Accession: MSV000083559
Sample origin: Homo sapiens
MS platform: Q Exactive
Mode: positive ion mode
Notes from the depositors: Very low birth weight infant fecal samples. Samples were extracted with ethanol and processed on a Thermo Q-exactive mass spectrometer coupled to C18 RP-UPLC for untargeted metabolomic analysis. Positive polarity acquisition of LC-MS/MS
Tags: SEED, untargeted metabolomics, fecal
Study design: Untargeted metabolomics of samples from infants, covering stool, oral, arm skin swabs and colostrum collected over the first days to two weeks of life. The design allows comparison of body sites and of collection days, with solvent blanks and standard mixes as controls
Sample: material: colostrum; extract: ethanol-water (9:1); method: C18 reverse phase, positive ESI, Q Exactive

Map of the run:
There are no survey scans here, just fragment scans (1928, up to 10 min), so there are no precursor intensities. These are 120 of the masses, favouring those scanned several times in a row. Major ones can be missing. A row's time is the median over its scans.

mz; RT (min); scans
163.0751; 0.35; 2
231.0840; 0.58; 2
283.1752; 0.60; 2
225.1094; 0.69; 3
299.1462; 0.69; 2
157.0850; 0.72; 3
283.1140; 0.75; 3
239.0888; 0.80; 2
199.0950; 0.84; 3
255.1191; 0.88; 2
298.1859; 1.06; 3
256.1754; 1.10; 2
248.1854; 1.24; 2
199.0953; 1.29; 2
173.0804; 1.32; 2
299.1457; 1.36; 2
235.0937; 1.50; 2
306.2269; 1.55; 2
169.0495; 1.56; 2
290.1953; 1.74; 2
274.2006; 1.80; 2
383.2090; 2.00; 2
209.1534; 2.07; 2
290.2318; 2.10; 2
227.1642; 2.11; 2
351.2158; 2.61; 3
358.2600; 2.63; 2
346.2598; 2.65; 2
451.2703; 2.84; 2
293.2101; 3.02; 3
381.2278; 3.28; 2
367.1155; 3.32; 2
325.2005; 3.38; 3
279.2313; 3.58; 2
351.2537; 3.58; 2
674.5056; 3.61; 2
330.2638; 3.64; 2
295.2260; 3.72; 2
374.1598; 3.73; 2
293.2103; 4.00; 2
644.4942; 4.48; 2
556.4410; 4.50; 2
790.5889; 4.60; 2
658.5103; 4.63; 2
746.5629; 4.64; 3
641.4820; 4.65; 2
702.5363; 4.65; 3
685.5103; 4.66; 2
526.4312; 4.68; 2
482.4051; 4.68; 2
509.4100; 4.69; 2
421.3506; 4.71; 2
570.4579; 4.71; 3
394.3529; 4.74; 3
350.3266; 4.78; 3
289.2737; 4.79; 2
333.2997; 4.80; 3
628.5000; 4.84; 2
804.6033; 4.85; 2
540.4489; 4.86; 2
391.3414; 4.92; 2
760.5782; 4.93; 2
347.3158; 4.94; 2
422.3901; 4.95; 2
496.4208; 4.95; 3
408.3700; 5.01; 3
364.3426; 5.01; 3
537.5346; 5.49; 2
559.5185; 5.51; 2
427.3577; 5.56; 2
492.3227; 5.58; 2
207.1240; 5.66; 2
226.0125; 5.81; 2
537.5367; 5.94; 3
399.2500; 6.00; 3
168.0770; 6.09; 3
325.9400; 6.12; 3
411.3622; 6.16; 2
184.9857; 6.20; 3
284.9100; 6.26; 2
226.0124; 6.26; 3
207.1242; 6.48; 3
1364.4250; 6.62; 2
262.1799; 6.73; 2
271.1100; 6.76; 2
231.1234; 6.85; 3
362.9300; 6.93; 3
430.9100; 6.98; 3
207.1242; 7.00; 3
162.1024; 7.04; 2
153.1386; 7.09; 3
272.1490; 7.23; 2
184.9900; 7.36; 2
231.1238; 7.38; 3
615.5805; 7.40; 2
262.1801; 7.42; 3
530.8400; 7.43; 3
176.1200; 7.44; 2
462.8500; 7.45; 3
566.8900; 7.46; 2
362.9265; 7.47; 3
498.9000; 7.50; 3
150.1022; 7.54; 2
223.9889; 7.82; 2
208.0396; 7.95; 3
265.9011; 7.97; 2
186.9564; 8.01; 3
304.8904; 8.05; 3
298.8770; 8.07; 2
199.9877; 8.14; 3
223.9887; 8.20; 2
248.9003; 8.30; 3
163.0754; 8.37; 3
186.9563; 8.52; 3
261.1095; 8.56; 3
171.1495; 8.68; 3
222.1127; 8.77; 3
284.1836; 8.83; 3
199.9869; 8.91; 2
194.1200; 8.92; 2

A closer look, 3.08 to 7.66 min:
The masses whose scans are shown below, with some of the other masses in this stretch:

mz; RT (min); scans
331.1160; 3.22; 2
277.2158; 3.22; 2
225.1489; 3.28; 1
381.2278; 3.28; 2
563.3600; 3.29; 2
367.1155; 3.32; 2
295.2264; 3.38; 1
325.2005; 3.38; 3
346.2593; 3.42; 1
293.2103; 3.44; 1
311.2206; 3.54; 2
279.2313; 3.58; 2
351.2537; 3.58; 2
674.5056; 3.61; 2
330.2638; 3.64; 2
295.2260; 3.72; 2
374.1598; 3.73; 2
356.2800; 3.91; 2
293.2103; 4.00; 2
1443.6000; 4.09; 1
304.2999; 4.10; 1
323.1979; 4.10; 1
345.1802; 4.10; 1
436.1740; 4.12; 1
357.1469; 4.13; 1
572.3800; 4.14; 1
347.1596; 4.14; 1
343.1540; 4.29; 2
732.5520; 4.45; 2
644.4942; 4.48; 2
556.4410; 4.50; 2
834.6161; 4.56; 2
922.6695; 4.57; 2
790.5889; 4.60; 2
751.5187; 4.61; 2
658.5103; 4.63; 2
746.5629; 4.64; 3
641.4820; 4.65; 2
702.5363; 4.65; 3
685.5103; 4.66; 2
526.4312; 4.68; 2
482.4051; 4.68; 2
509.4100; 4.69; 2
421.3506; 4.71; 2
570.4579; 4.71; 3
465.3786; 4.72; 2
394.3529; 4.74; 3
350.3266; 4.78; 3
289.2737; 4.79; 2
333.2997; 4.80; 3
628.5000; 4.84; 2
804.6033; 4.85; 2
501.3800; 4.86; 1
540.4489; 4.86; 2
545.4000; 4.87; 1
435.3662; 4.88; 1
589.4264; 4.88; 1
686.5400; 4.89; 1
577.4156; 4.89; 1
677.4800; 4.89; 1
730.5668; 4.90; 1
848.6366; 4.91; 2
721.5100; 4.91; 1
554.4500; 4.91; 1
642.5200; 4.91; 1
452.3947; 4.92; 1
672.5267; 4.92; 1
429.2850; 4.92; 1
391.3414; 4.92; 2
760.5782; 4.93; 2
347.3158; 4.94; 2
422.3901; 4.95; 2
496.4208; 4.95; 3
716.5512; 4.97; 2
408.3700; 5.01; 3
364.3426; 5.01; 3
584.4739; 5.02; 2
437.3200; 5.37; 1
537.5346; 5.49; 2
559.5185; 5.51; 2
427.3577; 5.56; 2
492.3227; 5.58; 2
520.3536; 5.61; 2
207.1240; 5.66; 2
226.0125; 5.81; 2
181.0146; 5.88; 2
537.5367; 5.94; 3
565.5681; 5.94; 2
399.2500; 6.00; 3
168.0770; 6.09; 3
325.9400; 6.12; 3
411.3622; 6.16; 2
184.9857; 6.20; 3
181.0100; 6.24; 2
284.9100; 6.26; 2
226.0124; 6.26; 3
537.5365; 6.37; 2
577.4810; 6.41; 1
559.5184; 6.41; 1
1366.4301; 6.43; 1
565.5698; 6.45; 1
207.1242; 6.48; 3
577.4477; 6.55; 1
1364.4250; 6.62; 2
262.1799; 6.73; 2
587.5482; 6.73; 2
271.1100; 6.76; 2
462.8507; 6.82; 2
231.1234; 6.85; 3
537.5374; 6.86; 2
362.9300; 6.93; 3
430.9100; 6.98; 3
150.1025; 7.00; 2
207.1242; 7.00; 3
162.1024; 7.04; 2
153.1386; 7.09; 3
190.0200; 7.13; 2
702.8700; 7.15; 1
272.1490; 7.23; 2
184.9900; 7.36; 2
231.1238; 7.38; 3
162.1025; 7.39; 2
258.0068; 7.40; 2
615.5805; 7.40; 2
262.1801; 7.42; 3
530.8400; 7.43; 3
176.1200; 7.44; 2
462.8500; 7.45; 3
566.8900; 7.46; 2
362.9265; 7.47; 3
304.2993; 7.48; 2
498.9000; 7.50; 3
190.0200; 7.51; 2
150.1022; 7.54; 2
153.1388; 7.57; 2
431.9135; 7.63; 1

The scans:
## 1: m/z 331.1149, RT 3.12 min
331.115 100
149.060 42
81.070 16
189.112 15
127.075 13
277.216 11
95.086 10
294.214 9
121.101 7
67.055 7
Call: Likely formula C16H20O6 ([M+Na]+, ion C16H20NaO6+). Likely class: Benzene and substituted derivatives. Another ion of the same compound would help confirm this.
Peak assignments: 67.055 C5H7+; 81.070 C6H9+; 95.086 C7H11+; 121.101 C9H13+; 127.075 C7H11O2+; 149.060 C9H9O2+; 189.112 C9H17O4+; 331.115 C16H20NaO6+ (precursor)

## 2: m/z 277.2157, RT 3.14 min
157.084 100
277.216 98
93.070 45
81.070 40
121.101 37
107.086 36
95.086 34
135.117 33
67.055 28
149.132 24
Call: Ion formula C18H29O2+; adduct and structure open. Likely class: Fatty Acyls.
Peak assignments: 67.055 C5H7+; 81.070 C6H9+; 93.070 C7H9+; 95.086 C7H11+; 107.086 C8H11+; 121.101 C9H13+; 135.117 C10H15+; 149.132 C11H17+; 277.216 C18H29O2+ (precursor)

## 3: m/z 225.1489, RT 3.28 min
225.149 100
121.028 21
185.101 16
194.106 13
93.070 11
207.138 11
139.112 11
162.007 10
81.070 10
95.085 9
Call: Ion formula C13H21O3+; adduct and structure open.
Peak assignments: 81.070 C6H9+; 93.070 C7H9+; 95.085 C7H11+; 121.028 C7H5O2+; 139.112 C9H15O+; 207.138 C13H19O2+; 225.149 C13H21O3+ (precursor)

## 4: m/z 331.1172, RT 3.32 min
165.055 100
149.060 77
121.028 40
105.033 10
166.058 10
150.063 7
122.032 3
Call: Likely formula C18H18O6 ([M+H]+, ion C18H19O6+). Likely class: Benzene and substituted derivatives.
Peak assignments: 105.033 C7H5O+; 121.028 C7H5O2+; 149.060 C9H9O2+; 165.055 C9H9O3+
Chance of each structure for C18H18O6 [M+H]+: O=C(OCCOCCOC(=O)c1ccc(O)cc1)c1ccccc1 (in silico) (0.15); O=C(OCCOCCOC(=O)c1ccccc1O)c1ccccc1 (in silico) (0.03); not listed (0.82)

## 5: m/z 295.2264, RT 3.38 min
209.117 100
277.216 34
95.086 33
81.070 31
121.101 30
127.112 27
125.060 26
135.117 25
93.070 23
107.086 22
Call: Ion formula C18H31O3+; adduct and structure open.
Peak assignments: 81.070 C6H9+; 93.070 C7H9+; 95.086 C7H11+; 107.086 C8H11+; 121.101 C9H13+; 125.060 C7H9O2+; 127.112 C8H15O+; 135.117 C10H15+; 209.117 C12H17O3+; 277.216 C18H29O2+

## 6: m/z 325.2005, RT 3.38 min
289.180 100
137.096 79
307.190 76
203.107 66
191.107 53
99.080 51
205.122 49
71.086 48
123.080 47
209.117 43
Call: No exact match. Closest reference: FA 18:2;O3 ([M+H-2H2O]+ 293.2111), shifted by +31.9898 (+O2). 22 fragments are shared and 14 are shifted. Ion formula C18H29O5+. The scaffold is a hypothesis.
Peak assignments: 123.080 C8H11O+; 137.096 C9H13O+; 191.107 C12H15O2+; 205.122 C13H17O2+; 289.180 C18H25O3+; 307.190 C18H27O4+

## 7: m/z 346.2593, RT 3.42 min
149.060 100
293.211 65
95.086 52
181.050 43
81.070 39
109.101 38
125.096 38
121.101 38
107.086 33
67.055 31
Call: Likely formula C18H32O5 ([M+NH4]+, ion C18H36NO5+).
Peak assignments: 67.055 C5H7+; 81.070 C6H9+; 95.086 C7H11+; 107.086 C8H11+; 109.101 C8H13+; 121.101 C9H13+; 125.096 C8H13O+; 149.060 C9H9O2+; 293.211 C18H29O3+

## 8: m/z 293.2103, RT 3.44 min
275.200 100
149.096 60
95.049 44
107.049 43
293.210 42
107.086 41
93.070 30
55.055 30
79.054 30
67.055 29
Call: Ion formula C18H29O3+; adduct and structure open. Likely class: Fatty Acyls.
Peak assignments: 55.055 C4H7+; 67.055 C5H7+; 79.054 C6H7+; 93.070 C7H9+; 95.049 C6H7O+; 107.049 C7H7O+; 107.086 C8H11+; 149.096 C10H13O+; 275.200 C18H27O2+; 293.210 C18H29O3+ (precursor)

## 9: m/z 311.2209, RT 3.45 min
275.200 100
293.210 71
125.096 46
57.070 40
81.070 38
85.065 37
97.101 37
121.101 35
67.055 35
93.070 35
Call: Ion formula C18H31O4+; adduct and structure open. Likely class: Fatty Acyls.
Peak assignments: 57.070 C4H9+; 67.055 C5H7+; 81.070 C6H9+; 85.065 C5H9O+; 93.070 C7H9+; 97.101 C7H13+; 121.101 C9H13+; 125.096 C8H13O+; 275.200 C18H27O2+; 293.210 C18H29O3+

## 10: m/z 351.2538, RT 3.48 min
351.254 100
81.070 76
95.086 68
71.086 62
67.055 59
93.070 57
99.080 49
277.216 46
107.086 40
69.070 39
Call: Ion formula C21H35O4+; adduct and structure open.
Peak assignments: 67.055 C5H7+; 69.070 C5H9+; 71.086 C5H11+; 81.070 C6H9+; 93.070 C7H9+; 95.086 C7H11+; 99.080 C6H11O+; 107.086 C8H11+; 277.216 C18H29O2+; 351.254 C21H35O4+ (precursor)

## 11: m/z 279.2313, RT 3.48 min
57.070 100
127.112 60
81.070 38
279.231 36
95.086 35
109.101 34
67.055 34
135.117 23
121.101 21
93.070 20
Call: Ion formula C18H31O2+; adduct and structure open.
Peak assignments: 57.070 C4H9+; 67.055 C5H7+; 81.070 C6H9+; 93.070 C7H9+; 95.086 C7H11+; 109.101 C8H13+; 121.101 C9H13+; 127.112 C8H15O+; 135.117 C10H15+; 279.231 C18H31O2+ (precursor)

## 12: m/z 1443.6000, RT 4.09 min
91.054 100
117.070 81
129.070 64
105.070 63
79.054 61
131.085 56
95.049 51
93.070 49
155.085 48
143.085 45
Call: By mass alone: 155.085 C12H11+, 143.085 C11H11+, 131.085 C10H11+, 129.070 C10H9+, 117.070 C9H9+, 105.070 C8H9+, 93.070 C7H9+, 91.054 C7H7+, 79.054 C6H7+. Often a marker: 91.054 (benzyl or tropylium); isomers are possible. Formula: undetermined. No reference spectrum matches.

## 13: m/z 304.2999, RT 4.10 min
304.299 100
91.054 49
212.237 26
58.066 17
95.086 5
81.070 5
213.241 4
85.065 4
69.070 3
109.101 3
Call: Tentatively Benzododecinium, CCCCCCCCCCCC[N+](C)(C)Cc1ccccc1 or a related isomer (C21H38N, [M]+). Likely class: Benzene and substituted derivatives.
Peak assignments: 58.066 C3H8N+; 69.070 C5H9+; 81.070 C6H9+; 91.054 C7H7+; 95.086 C7H11+; 109.101 C8H13+; 212.237 C14H30N+; 304.299 C21H38N+ (precursor)

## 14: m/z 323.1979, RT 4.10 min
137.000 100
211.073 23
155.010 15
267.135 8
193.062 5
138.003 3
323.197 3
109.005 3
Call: [M+H]+ of C15H31O5P, probably butyl 3-dibutoxyphosphorylpropanoate, CCCCOC(=O)CCP(=O)(OCCCC)OCCCC. Likely class: Organic phosphonic acids and derivatives.
Peak assignments: 137.000 C3H6O4P+; 155.010 C3H8O5P+; 193.062 C7H14O4P+; 211.073 C7H16O5P+; 267.135 C11H24O5P+; 323.197 C15H32O5P+ (precursor)
Chance of each structure for C15H31O5P [M+H]+: butyl 3-dibutoxyphosphorylpropanoate, CCCCOC(=O)CCP(=O)(OCCCC)OCCCC (0.73); not listed (0.27)

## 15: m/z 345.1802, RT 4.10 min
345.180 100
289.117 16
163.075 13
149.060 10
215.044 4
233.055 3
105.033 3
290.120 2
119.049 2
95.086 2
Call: Comes out with scan 14, and the two masses fit one molecule, C15H31O5P, as [M+H]+ there and [M+Na]+ here. Without that clue: Neutral losses: C4H8 to 289.117. Tentative formulas, best first: C19H25N2O4+ 0.54. Top candidate: [M+H]+ of C19H24N2O4. If C19H25N2O4+: fragments: 289.117 C15H17N2O4+, 233.055 C11H9N2O4+, 215.044 C11H7N2O3+, 163.075 C10H11O2+, 149.060 C9H9O2+, 119.049 C8H7O+, 105.033 C7H5O+, 95.086 C7H11+. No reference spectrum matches.

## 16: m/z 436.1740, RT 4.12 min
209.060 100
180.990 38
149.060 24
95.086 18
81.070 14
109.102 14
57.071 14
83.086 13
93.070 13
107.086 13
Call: Likely formula C25H22O6 ([M+NH4]+, ion C25H26NO6+).
Peak assignments: 57.071 C4H9+; 81.070 C6H9+; 83.086 C6H11+; 93.070 C7H9+; 95.086 C7H11+; 107.086 C8H11+; 109.102 C8H13+; 149.060 C9H9O2+; 209.060 C14H9O2+
Chance of each structure for C25H22O6 [M+NH4]+: O=C(OCCOCCOC(=O)c1ccccc1C(=O)c1ccccc1)c1ccccc1 (in silico) (0.22); not listed (0.78)

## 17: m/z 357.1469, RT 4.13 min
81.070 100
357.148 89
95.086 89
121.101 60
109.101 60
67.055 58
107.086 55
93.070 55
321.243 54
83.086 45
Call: By mass alone: 121.101 C9H13+, 109.101 C8H13+, 107.086 C8H11+, 95.086 C7H11+, 93.070 C7H9+, 83.086 C6H11+, 81.070 C6H9+, 67.055 C5H7+. Tentative formulas, best first: C24H21O3+ 0.17. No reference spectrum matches.

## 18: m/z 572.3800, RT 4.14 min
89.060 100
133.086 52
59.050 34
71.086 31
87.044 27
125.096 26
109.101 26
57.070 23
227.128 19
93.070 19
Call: Tentative composition C30H54NO9+. Another ion of the same compound would help confirm this.
Peak assignments: 57.070 C4H9+; 59.050 C3H7O+; 71.086 C5H11+; 87.044 C4H7O2+; 89.060 C4H9O2+; 93.070 C7H9+; 109.101 C8H13+; 125.096 C8H13O+; 133.086 C6H13O3+; 227.128 C12H19O4+

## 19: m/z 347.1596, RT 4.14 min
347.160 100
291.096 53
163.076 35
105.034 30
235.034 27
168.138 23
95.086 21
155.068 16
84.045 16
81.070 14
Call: Likely formula C14H29O6P ([M+Na]+, ion C14H29NaO6P+). This scan alone may not settle the call.
Peak assignments: 81.070 C6H9+; 95.086 C7H11+; 105.034 C7H5O+; 155.068 C6H12NaO3+; 163.076 C10H11O2+; 235.034 C6H13NaO6P+; 291.096 C10H21NaO6P+; 347.160 C14H29NaO6P+ (precursor)
Chance of each structure for C14H29O6P [M+Na]+: CCCCOC(=O)COP(=O)(OCCCC)OCCCC (in silico) (0.14); not listed (0.86)

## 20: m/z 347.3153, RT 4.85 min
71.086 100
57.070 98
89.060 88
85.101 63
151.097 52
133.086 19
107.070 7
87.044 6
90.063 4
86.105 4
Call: Likely 2-[2-(2-tetradecoxyethoxy)ethoxy]ethanol, CCCCCCCCCCCCCCOCCOCCOCCO or a close isomer (C20H42O4, [M+H]+). Likely class: Organooxygen compounds.
Peak assignments: 57.070 C4H9+; 71.086 C5H11+; 85.101 C6H13+; 87.044 C4H7O2+; 107.070 C4H11O3+; 151.097 C6H15O4+

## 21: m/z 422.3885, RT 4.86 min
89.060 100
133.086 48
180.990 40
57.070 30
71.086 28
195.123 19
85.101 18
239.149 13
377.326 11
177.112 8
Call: By mass alone: 89.060 C4H9O2+, 85.101 C6H13+, 71.086 C5H11+, 57.070 C4H9+. Often a marker: 89.060 (polyethylene glycol unit); isomers are possible. Formula: undetermined. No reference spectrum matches.

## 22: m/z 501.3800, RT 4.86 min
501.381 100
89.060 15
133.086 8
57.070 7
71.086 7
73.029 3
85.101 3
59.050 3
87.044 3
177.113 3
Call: Tentative composition C28H53O7+. This scan alone may not settle the call.
Peak assignments: 57.070 C4H9+; 59.050 C3H7O+; 71.086 C5H11+; 73.029 C3H5O2+; 85.101 C6H13+; 87.044 C4H7O2+; 501.381 C28H53O7+ (precursor)

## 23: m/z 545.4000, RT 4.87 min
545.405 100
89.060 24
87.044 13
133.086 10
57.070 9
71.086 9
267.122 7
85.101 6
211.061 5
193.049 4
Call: By mass alone: 133.086 C6H13O3+, 89.060 C4H9O2+, 87.044 C4H7O2+, 85.101 C6H13+, 71.086 C5H11+, 57.070 C4H9+. Often a marker: 133.086 (polyethylene glycol unit), 89.060 (polyethylene glycol unit); isomers are possible. Formula: undetermined. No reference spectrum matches.

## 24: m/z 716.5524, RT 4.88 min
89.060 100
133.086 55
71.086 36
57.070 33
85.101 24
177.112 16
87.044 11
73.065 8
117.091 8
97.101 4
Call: Tentatively CCCCCCCCCCCCCCOCCOCCOCCOCCOCCOCCOCCOCCOCCOCCOCCO or a related isomer (C36H74O12, [M+NH4]+). Likely class: Organooxygen compounds.
Peak assignments: 57.070 C4H9+; 71.086 C5H11+; 73.065 C4H9O+; 85.101 C6H13+; 87.044 C4H7O2+; 89.060 C4H9O2+; 117.091 C6H13O2+; 133.086 C6H13O3+; 177.112 C8H17O4+

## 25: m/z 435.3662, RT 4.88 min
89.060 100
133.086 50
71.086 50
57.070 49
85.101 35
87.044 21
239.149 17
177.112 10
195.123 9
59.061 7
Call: Tentatively CCCCCCCCCCCCCCOCCOCCOCCOCCOCCO or a related isomer (C24H50O6, [M+H]+).
Peak assignments: 57.070 C4H9+; 71.086 C5H11+; 85.101 C6H13+; 87.044 C4H7O2+; 195.123 C8H19O5+; 239.149 C10H23O6+

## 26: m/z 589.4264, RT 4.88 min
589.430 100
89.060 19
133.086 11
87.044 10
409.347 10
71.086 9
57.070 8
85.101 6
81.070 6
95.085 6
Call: By mass alone: 95.085 C7H11+, 89.060 C4H9O2+, 87.044 C4H7O2+, 85.101 C6H13+, 81.070 C6H9+, 71.086 C5H11+, 57.070 C4H9+. Often a marker: 89.060 (polyethylene glycol unit); isomers are possible. Formula: undetermined. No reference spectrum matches.

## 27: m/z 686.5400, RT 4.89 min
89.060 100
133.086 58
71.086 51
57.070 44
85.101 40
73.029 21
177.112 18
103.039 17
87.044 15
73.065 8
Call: Tentatively CCCCCCCCCCCCCCCOCCOCCOCCOCCOCCOCCOCCOCCOCCOCCO or a related isomer (C35H72O11, [M+NH4]+). Likely class: Organooxygen compounds.
Peak assignments: 57.070 C4H9+; 71.086 C5H11+; 73.029 C3H5O2+; 73.065 C4H9O+; 85.101 C6H13+; 87.044 C4H7O2+; 89.060 C4H9O2+; 103.039 C4H7O3+; 133.086 C6H13O3+; 177.112 C8H17O4+
Chance of each structure for C35H72O11 [M+NH4]+: CCCCCCCCCCCCCCCOCCOCCOCCOCCOCCOCCOCCOCCOCCOCCO (0.40); not listed (0.60)

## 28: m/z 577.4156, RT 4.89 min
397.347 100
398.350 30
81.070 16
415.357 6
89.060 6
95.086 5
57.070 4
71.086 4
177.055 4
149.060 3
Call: By mass alone: 89.060 C4H9O2+, 81.070 C6H9+. Formula: undetermined. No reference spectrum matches.

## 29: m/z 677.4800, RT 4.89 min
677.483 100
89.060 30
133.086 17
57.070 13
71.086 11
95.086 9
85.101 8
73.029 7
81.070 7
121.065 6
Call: By mass alone: 133.086 C6H13O3+, 95.086 C7H11+, 89.060 C4H9O2+, 85.101 C6H13+, 81.070 C6H9+, 73.029 C3H5O2+, 71.086 C5H11+, 57.070 C4H9+. Often a marker: 133.086 (polyethylene glycol unit), 89.060 (polyethylene glycol unit); isomers are possible. Tentative formulas, best first: C36H69O11+ 0.19. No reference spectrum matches.

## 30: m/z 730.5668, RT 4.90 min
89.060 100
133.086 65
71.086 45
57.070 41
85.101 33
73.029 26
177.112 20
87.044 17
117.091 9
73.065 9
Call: Tentatively CCCCCCCCCCCCCCCOCCOCCOCCOCCOCCOCCOCCOCCOCCOCCOCCO or a related isomer (C37H76O12, [M+NH4]+).
Peak assignments: 57.070 C4H9+; 71.086 C5H11+; 73.029 C3H5O2+; 73.065 C4H9O+; 85.101 C6H13+; 87.044 C4H7O2+; 89.060 C4H9O2+; 117.091 C6H13O2+; 133.086 C6H13O3+; 177.112 C8H17O4+

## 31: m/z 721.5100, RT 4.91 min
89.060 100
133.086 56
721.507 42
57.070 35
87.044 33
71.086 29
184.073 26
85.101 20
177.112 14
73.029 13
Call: Tentative composition C36H74NaO12+. Another ion of the same compound would help confirm this.
Peak assignments: 57.070 C4H9+; 71.086 C5H11+; 73.029 C3H5O2+; 85.101 C6H13+; 87.044 C4H7O2+; 89.060 C4H9O2+; 133.086 C6H13O3+; 177.112 C8H17O4+; 721.507 C36H74NaO12+ (precursor)

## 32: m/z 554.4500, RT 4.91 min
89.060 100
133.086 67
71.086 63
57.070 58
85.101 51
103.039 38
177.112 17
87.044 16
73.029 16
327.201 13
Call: By mass alone: 103.039 C4H7O3+, 89.060 C4H9O2+, 87.044 C4H7O2+, 85.101 C6H13+, 73.029 C3H5O2+, 71.086 C5H11+, 57.070 C4H9+. Often a marker: 89.060 (polyethylene glycol unit); isomers are possible. Formula: undetermined. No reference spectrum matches.

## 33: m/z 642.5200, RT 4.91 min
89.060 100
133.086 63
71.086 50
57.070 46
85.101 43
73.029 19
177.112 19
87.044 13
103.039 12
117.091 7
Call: By mass alone: 103.039 C4H7O3+, 89.060 C4H9O2+, 87.044 C4H7O2+, 85.101 C6H13+, 73.029 C3H5O2+, 71.086 C5H11+, 57.070 C4H9+. Often a marker: 89.060 (polyethylene glycol unit); isomers are possible. Formula: undetermined. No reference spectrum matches.

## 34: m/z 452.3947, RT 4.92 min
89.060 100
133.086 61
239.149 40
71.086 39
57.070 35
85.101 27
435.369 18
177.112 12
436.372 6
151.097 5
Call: Tentatively CCCCCCCCCCCCCCOCCOCCOCCOCCOCCO or a related isomer (C24H50O6, [M+NH4]+). Likely class: Organooxygen compounds.
Peak assignments: 57.070 C4H9+; 71.086 C5H11+; 85.101 C6H13+; 151.097 C6H15O4+; 239.149 C10H23O6+; 435.369 C24H51O6+

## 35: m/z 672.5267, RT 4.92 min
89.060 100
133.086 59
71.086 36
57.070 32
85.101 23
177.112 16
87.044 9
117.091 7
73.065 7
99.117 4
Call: Tentatively CCCCCCCCCCCCCCOCCOCCOCCOCCOCCOCCOCCOCCOCCOCCO or a related isomer (C34H70O11, [M+NH4]+).
Peak assignments: 57.070 C4H9+; 71.086 C5H11+; 73.065 C4H9O+; 85.101 C6H13+; 87.044 C4H7O2+; 89.060 C4H9O2+; 117.091 C6H13O2+; 133.086 C6H13O3+; 177.112 C8H17O4+

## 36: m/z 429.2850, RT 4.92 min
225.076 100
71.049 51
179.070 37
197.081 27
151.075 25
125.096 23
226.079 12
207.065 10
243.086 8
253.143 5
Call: Likely formula C23H40O7 ([M+H]+, ion C23H41O7+).
Peak assignments: 71.049 C4H7O+; 125.096 C8H13O+; 151.075 C9H11O2+; 179.070 C10H11O3+; 197.081 C10H13O4+; 207.065 C11H11O4+; 225.076 C11H13O5+; 243.086 C11H15O6+; 253.143 C14H21O4+

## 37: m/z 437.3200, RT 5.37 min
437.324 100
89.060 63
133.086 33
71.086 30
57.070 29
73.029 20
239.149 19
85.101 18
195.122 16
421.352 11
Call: By mass alone: 89.060 C4H9O2+, 85.101 C6H13+, 73.029 C3H5O2+, 71.086 C5H11+, 57.070 C4H9+. Often a marker: 89.060 (polyethylene glycol unit); isomers are possible. Formula: undetermined. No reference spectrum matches.

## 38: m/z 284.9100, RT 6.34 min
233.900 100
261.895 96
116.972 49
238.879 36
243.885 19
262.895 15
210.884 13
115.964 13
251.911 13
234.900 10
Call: Reads as inorganic or metal-containing ion.

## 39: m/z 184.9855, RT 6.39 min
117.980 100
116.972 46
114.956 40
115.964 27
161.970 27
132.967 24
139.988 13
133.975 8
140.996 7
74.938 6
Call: Reads as inorganic or metal-containing ion.

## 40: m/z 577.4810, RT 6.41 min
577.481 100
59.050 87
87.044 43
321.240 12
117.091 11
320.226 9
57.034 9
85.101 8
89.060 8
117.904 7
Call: By mass alone: 117.091 C6H13O2+, 89.060 C4H9O2+, 87.044 C4H7O2+, 85.101 C6H13+, 59.050 C3H7O+, 57.034 C3H5O+. Tentative formulas, best first: C31H65N2O7+ 0.09. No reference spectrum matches.

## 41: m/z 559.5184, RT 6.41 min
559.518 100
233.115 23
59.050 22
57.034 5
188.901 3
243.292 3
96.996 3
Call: Tentative composition C36H67N2O2+. This scan alone may not settle the call.

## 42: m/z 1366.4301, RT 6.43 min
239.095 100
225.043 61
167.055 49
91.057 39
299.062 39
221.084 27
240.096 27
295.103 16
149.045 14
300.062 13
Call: Reads as siloxane background ion.

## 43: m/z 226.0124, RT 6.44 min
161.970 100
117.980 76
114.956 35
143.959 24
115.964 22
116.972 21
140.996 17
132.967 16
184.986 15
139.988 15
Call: Reads as inorganic or metal-containing ion.

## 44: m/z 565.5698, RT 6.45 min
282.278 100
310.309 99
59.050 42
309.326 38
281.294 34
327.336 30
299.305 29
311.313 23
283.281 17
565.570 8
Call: Likely N-[2-(hexadecanoylamino)ethyl]octadecanamide, CCCCCCCCCCCCCCCCCC(=O)NCCNC(=O)CCCCCCCCCCCCCCC or a close isomer (C36H72N2O2, [M+H]+). Likely class: Fatty Acyls.
Peak assignments: 59.050 C3H7O+; 281.294 C18H37N2+; 282.278 C18H36NO+; 299.305 C18H39N2O+; 309.326 C20H41N2+; 310.309 C20H40NO+; 327.336 C20H43N2O+; 565.570 C36H73N2O2+ (precursor)

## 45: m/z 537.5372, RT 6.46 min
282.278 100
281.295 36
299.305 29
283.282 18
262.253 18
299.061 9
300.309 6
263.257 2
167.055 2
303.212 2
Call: Tentatively N-[2-(hexadecanoylamino)ethyl]hexadecanamide, CCCCCCCCCCCCCCCC(=O)NCCNC(=O)CCCCCCCCCCCCCCC or a related isomer (C34H68N2O2, [M+H]+). Likely class: Fatty Acyls.
Peak assignments: 262.253 C18H32N+; 281.295 C18H37N2+; 282.278 C18H36NO+; 299.305 C18H39N2O+

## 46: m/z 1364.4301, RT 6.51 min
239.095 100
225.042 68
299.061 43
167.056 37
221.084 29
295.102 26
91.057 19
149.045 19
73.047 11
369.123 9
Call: Reads as siloxane background ion.

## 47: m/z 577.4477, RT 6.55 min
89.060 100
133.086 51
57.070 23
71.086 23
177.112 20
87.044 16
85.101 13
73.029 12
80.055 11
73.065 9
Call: By mass alone: 133.086 C6H13O3+, 89.060 C4H9O2+, 87.044 C4H7O2+, 85.101 C6H13+, 73.065 C4H9O+, 73.029 C3H5O2+, 71.086 C5H11+, 57.070 C4H9+. Often a marker: 133.086 (polyethylene glycol unit), 89.060 (polyethylene glycol unit); isomers are possible. Formula: undetermined. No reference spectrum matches.

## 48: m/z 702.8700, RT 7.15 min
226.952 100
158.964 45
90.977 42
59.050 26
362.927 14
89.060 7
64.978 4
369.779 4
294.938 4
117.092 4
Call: By mass alone: 89.060 C4H9O2+, 59.050 C3H7O+. Formula: undetermined. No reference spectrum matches.

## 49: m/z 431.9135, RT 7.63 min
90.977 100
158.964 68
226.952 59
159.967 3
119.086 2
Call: Reads as inorganic or metal-containing ion.

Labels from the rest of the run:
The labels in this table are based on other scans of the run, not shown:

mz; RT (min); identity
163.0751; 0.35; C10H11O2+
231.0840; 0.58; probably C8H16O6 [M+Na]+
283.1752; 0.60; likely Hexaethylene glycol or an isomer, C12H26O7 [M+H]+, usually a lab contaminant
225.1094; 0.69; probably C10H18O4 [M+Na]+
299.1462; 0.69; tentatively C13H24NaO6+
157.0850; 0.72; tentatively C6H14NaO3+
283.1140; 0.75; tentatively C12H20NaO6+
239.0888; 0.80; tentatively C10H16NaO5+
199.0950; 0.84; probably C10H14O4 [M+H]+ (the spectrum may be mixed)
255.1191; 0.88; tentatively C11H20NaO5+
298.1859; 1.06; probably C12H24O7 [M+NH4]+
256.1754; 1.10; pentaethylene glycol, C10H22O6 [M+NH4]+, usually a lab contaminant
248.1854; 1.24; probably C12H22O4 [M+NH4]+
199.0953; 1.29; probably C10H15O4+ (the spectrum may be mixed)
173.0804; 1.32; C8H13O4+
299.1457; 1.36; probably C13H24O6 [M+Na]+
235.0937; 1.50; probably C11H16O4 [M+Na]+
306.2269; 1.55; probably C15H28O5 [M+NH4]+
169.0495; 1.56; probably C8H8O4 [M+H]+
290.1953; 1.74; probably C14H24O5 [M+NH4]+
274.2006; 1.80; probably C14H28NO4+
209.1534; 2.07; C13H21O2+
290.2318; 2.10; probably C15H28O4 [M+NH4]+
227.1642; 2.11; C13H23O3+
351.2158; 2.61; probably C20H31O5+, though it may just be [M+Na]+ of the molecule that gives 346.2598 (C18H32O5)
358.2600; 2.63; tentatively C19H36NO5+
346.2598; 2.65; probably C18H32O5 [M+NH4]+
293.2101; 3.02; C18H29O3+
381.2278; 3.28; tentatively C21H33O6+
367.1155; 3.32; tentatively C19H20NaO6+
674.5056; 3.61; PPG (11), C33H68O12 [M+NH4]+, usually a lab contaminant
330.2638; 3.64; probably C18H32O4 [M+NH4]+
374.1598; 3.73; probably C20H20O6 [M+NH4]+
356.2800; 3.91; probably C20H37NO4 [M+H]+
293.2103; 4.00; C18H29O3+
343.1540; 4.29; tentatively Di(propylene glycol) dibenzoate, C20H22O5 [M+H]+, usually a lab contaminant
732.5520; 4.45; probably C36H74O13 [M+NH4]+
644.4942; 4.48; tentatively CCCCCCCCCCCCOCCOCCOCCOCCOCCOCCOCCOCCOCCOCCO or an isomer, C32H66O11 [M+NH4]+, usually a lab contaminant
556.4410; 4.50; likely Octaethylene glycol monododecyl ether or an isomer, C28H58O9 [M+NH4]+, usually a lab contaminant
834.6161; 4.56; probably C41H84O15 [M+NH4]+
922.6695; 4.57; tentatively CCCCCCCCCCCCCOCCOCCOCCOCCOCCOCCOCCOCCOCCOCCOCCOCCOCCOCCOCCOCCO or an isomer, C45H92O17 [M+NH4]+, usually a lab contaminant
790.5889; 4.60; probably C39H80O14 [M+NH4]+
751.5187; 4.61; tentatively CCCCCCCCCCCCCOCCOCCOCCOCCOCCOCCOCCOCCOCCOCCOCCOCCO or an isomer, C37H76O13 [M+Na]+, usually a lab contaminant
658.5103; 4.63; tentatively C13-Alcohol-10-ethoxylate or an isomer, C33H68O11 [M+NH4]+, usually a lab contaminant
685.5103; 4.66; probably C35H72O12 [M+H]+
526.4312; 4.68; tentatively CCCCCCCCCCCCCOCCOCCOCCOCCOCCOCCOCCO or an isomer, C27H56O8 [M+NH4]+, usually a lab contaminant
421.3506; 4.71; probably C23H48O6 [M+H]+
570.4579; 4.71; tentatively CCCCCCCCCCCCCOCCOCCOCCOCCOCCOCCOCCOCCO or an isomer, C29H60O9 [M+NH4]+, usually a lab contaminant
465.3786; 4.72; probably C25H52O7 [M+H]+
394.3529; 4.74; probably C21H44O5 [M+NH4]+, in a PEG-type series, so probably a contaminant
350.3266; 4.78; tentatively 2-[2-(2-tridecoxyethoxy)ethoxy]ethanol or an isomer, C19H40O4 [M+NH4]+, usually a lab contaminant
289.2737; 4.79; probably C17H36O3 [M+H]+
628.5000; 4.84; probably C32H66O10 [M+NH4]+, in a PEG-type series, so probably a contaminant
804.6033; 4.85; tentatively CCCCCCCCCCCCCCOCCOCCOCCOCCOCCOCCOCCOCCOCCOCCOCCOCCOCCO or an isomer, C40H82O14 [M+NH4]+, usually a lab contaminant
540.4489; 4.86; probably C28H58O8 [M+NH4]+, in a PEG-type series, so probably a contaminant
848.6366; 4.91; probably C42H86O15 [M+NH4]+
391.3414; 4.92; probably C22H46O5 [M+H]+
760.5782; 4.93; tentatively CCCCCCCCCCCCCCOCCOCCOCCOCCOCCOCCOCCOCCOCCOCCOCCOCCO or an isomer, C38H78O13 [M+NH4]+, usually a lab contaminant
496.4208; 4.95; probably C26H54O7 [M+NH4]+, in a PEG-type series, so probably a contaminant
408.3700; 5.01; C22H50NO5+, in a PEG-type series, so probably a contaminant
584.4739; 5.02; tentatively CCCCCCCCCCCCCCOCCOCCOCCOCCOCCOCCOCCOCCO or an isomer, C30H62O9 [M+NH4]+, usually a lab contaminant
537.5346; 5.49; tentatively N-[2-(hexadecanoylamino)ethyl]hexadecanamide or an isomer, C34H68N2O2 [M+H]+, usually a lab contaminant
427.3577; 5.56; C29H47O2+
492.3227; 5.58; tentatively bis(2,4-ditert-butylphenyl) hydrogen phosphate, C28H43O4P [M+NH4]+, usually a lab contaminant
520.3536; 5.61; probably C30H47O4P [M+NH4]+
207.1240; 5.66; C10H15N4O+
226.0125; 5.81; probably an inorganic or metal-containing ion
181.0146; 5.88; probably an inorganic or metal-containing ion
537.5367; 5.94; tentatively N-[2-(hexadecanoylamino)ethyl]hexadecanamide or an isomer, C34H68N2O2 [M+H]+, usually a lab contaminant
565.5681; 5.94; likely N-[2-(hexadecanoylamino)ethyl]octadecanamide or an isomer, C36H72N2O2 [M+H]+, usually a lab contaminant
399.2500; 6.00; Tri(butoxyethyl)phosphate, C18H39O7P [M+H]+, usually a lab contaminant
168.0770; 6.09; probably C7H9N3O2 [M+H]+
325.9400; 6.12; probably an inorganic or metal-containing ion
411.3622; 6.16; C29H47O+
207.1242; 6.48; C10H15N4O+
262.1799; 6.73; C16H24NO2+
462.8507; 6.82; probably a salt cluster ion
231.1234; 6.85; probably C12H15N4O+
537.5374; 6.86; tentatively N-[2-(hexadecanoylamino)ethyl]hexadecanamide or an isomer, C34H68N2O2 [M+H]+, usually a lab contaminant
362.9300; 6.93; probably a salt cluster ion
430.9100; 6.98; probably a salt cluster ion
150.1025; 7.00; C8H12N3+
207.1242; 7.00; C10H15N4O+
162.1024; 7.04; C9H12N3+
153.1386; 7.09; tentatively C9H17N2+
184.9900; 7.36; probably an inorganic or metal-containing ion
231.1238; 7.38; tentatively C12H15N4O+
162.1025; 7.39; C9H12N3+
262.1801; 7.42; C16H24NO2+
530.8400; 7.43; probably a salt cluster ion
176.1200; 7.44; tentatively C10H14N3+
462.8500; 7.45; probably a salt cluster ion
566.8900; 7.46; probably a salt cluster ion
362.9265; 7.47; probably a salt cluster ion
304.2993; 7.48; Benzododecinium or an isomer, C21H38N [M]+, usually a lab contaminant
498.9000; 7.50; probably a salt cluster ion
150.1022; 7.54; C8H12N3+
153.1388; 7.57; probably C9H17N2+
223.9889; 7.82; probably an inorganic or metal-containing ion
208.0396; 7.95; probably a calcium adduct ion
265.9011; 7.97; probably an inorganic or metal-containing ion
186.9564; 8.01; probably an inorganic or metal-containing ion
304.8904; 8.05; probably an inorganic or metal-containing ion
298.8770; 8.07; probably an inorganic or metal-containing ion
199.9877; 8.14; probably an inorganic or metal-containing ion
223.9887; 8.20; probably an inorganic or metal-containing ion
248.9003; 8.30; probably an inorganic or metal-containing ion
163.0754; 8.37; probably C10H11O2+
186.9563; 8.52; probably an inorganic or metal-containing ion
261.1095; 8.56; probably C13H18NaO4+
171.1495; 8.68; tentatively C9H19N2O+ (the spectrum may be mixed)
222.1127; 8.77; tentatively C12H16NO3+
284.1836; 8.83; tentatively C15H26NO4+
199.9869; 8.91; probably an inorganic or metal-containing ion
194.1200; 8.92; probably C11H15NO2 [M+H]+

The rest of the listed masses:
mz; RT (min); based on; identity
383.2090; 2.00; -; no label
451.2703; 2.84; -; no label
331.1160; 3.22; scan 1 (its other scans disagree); probably C16H20O6 [M+Na]+
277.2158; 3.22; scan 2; C18H29O2+
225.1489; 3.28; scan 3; C13H21O3+
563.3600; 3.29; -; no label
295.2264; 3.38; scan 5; C18H31O3+
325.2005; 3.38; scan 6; C18H29O5+
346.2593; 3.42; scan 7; probably C18H32O5 [M+NH4]+
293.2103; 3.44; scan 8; C18H29O3+
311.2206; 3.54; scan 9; C18H31O4+
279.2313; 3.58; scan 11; C18H31O2+
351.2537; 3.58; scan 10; C21H35O4+
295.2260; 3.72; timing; probably [M+H-H2O]+ of the molecule that gives 330.2638 (C18H32O4)
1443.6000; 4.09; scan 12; no label
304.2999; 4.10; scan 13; tentatively Benzododecinium or an isomer, C21H38N [M]+, usually a lab contaminant
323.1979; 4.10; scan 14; likely butyl 3-dibutoxyphosphorylpropanoate, C15H31O5P [M+H]+, usually a lab contaminant
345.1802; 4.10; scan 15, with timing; probably [M+Na]+ of the molecule that gives 323.1979 (likely butyl 3-dibutoxyphosphorylpropanoate), usually a lab contaminant
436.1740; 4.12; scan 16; probably C25H22O6 [M+NH4]+
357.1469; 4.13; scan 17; no label
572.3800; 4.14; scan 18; tentatively C30H54NO9+
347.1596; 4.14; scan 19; probably C14H29O6P [M+Na]+
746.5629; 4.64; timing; probably [M+NH4]+ of the molecule that gives 751.5187 (C37H76O13), usually a lab contaminant
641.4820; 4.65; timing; probably [M+H]+ of the molecule that gives 658.5103 (tentatively C13-Alcohol-10-ethoxylate or an isomer), usually a lab contaminant
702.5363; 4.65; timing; probably [M+NH4]+ of the molecule that gives 685.5103 (C35H72O12)
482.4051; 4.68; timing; probably [M+NH4]+ of the molecule that gives 465.3786 (C25H52O7)
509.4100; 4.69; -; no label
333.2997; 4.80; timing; probably [M+H]+ of the molecule that gives 350.3266 (tentatively 2-[2-(2-tridecoxyethoxy)ethoxy]ethanol or an isomer), usually a lab contaminant
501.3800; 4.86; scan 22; tentatively C28H53O7+
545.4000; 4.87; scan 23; no label
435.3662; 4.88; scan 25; tentatively CCCCCCCCCCCCCCOCCOCCOCCOCCOCCO or an isomer, C24H50O6 [M+H]+, usually a lab contaminant
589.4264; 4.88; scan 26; no label
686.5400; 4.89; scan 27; tentatively CCCCCCCCCCCCCCCOCCOCCOCCOCCOCCOCCOCCOCCOCCOCCO or an isomer, C35H72O11 [M+NH4]+, usually a lab contaminant
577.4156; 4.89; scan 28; no label
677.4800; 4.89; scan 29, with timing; probably [M+Na]+ of the molecule that gives 672.5267 (C34H70O11), usually a lab contaminant
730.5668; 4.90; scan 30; tentatively CCCCCCCCCCCCCCCOCCOCCOCCOCCOCCOCCOCCOCCOCCOCCOCCO or an isomer, C37H76O12 [M+NH4]+, usually a lab contaminant
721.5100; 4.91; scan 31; tentatively C36H74NaO12+
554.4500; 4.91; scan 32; no label
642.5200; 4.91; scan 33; no label
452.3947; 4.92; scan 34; tentatively CCCCCCCCCCCCCCOCCOCCOCCOCCOCCO or an isomer, C24H50O6 [M+NH4]+, usually a lab contaminant
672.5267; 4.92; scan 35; tentatively CCCCCCCCCCCCCCOCCOCCOCCOCCOCCOCCOCCOCCOCCOCCO or an isomer, C34H70O11 [M+NH4]+, usually a lab contaminant
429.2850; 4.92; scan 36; probably C23H40O7 [M+H]+
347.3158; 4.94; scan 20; likely 2-[2-(2-tetradecoxyethoxy)ethoxy]ethanol or an isomer, C20H42O4 [M+H]+, usually a lab contaminant
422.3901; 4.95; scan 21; no label
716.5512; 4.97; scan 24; tentatively CCCCCCCCCCCCCCOCCOCCOCCOCCOCCOCCOCCOCCOCCOCCOCCO or an isomer, C36H74O12 [M+NH4]+, usually a lab contaminant
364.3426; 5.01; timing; probably [M+NH4]+ of the molecule that gives 347.3158 (likely 2-[2-(2-tetradecoxyethoxy)ethoxy]ethanol or an isomer), usually a lab contaminant
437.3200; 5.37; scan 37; no label
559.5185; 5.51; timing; probably [M+Na]+ of the molecule that gives 537.5346 (tentatively N-[2-(hexadecanoylamino)ethyl]hexadecanamide or an isomer), usually a lab contaminant
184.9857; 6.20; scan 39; probably an inorganic or metal-containing ion
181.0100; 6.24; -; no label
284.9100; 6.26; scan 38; probably an inorganic or metal-containing ion
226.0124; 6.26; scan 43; probably an inorganic or metal-containing ion
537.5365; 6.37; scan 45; tentatively N-[2-(hexadecanoylamino)ethyl]hexadecanamide or an isomer, C34H68N2O2 [M+H]+, usually a lab contaminant
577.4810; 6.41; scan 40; no label
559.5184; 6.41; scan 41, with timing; tentatively C36H67N2O2+, though it may just be [M+Na]+ of the molecule that gives 537.5365 (tentatively N-[2-(hexadecanoylamino)ethyl]hexadecanamide or an isomer), usually a lab contaminant
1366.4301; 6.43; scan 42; probably a siloxane background ion
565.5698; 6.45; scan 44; likely N-[2-(hexadecanoylamino)ethyl]octadecanamide or an isomer, C36H72N2O2 [M+H]+, usually a lab contaminant
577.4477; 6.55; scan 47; no label
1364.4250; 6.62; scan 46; probably a siloxane background ion
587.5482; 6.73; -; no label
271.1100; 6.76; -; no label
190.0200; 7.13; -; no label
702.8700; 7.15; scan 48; no label
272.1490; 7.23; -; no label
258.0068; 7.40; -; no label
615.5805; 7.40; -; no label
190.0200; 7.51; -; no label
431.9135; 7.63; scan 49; probably an inorganic or metal-containing ion

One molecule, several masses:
- At 3.64 min, 2 masses probably come from one molecule, C18H32O4: 330.2638 [M+NH4]+ and 295.2260 [M+H-H2O]+.
- At 4.10 min, 2 masses probably come from one molecule, likely butyl 3-dibutoxyphosphorylpropanoate (C15H31O5P), usually a lab contaminant: 323.1979 [M+H]+ and 345.1802 [M+Na]+.
- At 4.61 min, 2 masses probably come from one molecule, tentatively CCCCCCCCCCCCCOCCOCCOCCOCCOCCOCCOCCOCCOCCOCCOCCOCCO or an isomer (C37H76O13), usually a lab contaminant: 751.5187 [M+Na]+ and 746.5629 [M+NH4]+.
- At 4.63 min, 2 masses probably come from one molecule, tentatively C13-Alcohol-10-ethoxylate or an isomer (C33H68O11), usually a lab contaminant: 658.5103 [M+NH4]+ and 641.4820 [M+H]+.
- At 4.66 min, 2 masses probably come from one molecule, C35H72O12: 685.5103 [M+H]+ and 702.5363 [M+NH4]+.
- At 4.72 min, 2 masses probably come from one molecule, C25H52O7: 465.3786 [M+H]+ and 482.4051 [M+NH4]+.
- At 4.78 min, 2 masses probably come from one molecule, tentatively 2-[2-(2-tridecoxyethoxy)ethoxy]ethanol or an isomer (C19H40O4), usually a lab contaminant: 350.3266 [M+NH4]+ and 333.2997 [M+H]+.
- At 4.92 min, 2 masses probably come from one molecule, tentatively CCCCCCCCCCCCCCOCCOCCOCCOCCOCCOCCOCCOCCOCCOCCO or an isomer (C34H70O11), usually a lab contaminant: 672.5267 [M+NH4]+ and 677.4800 [M+Na]+.
- At 4.94 min, 2 masses probably come from one molecule, likely 2-[2-(2-tetradecoxyethoxy)ethoxy]ethanol or an isomer (C20H42O4), usually a lab contaminant: 347.3158 [M+H]+ and 364.3426 [M+NH4]+.
- At 5.49 min, 2 masses probably come from one molecule, tentatively N-[2-(hexadecanoylamino)ethyl]hexadecanamide or an isomer (C34H68N2O2), usually a lab contaminant: 537.5346 [M+H]+ and 559.5185 [M+Na]+.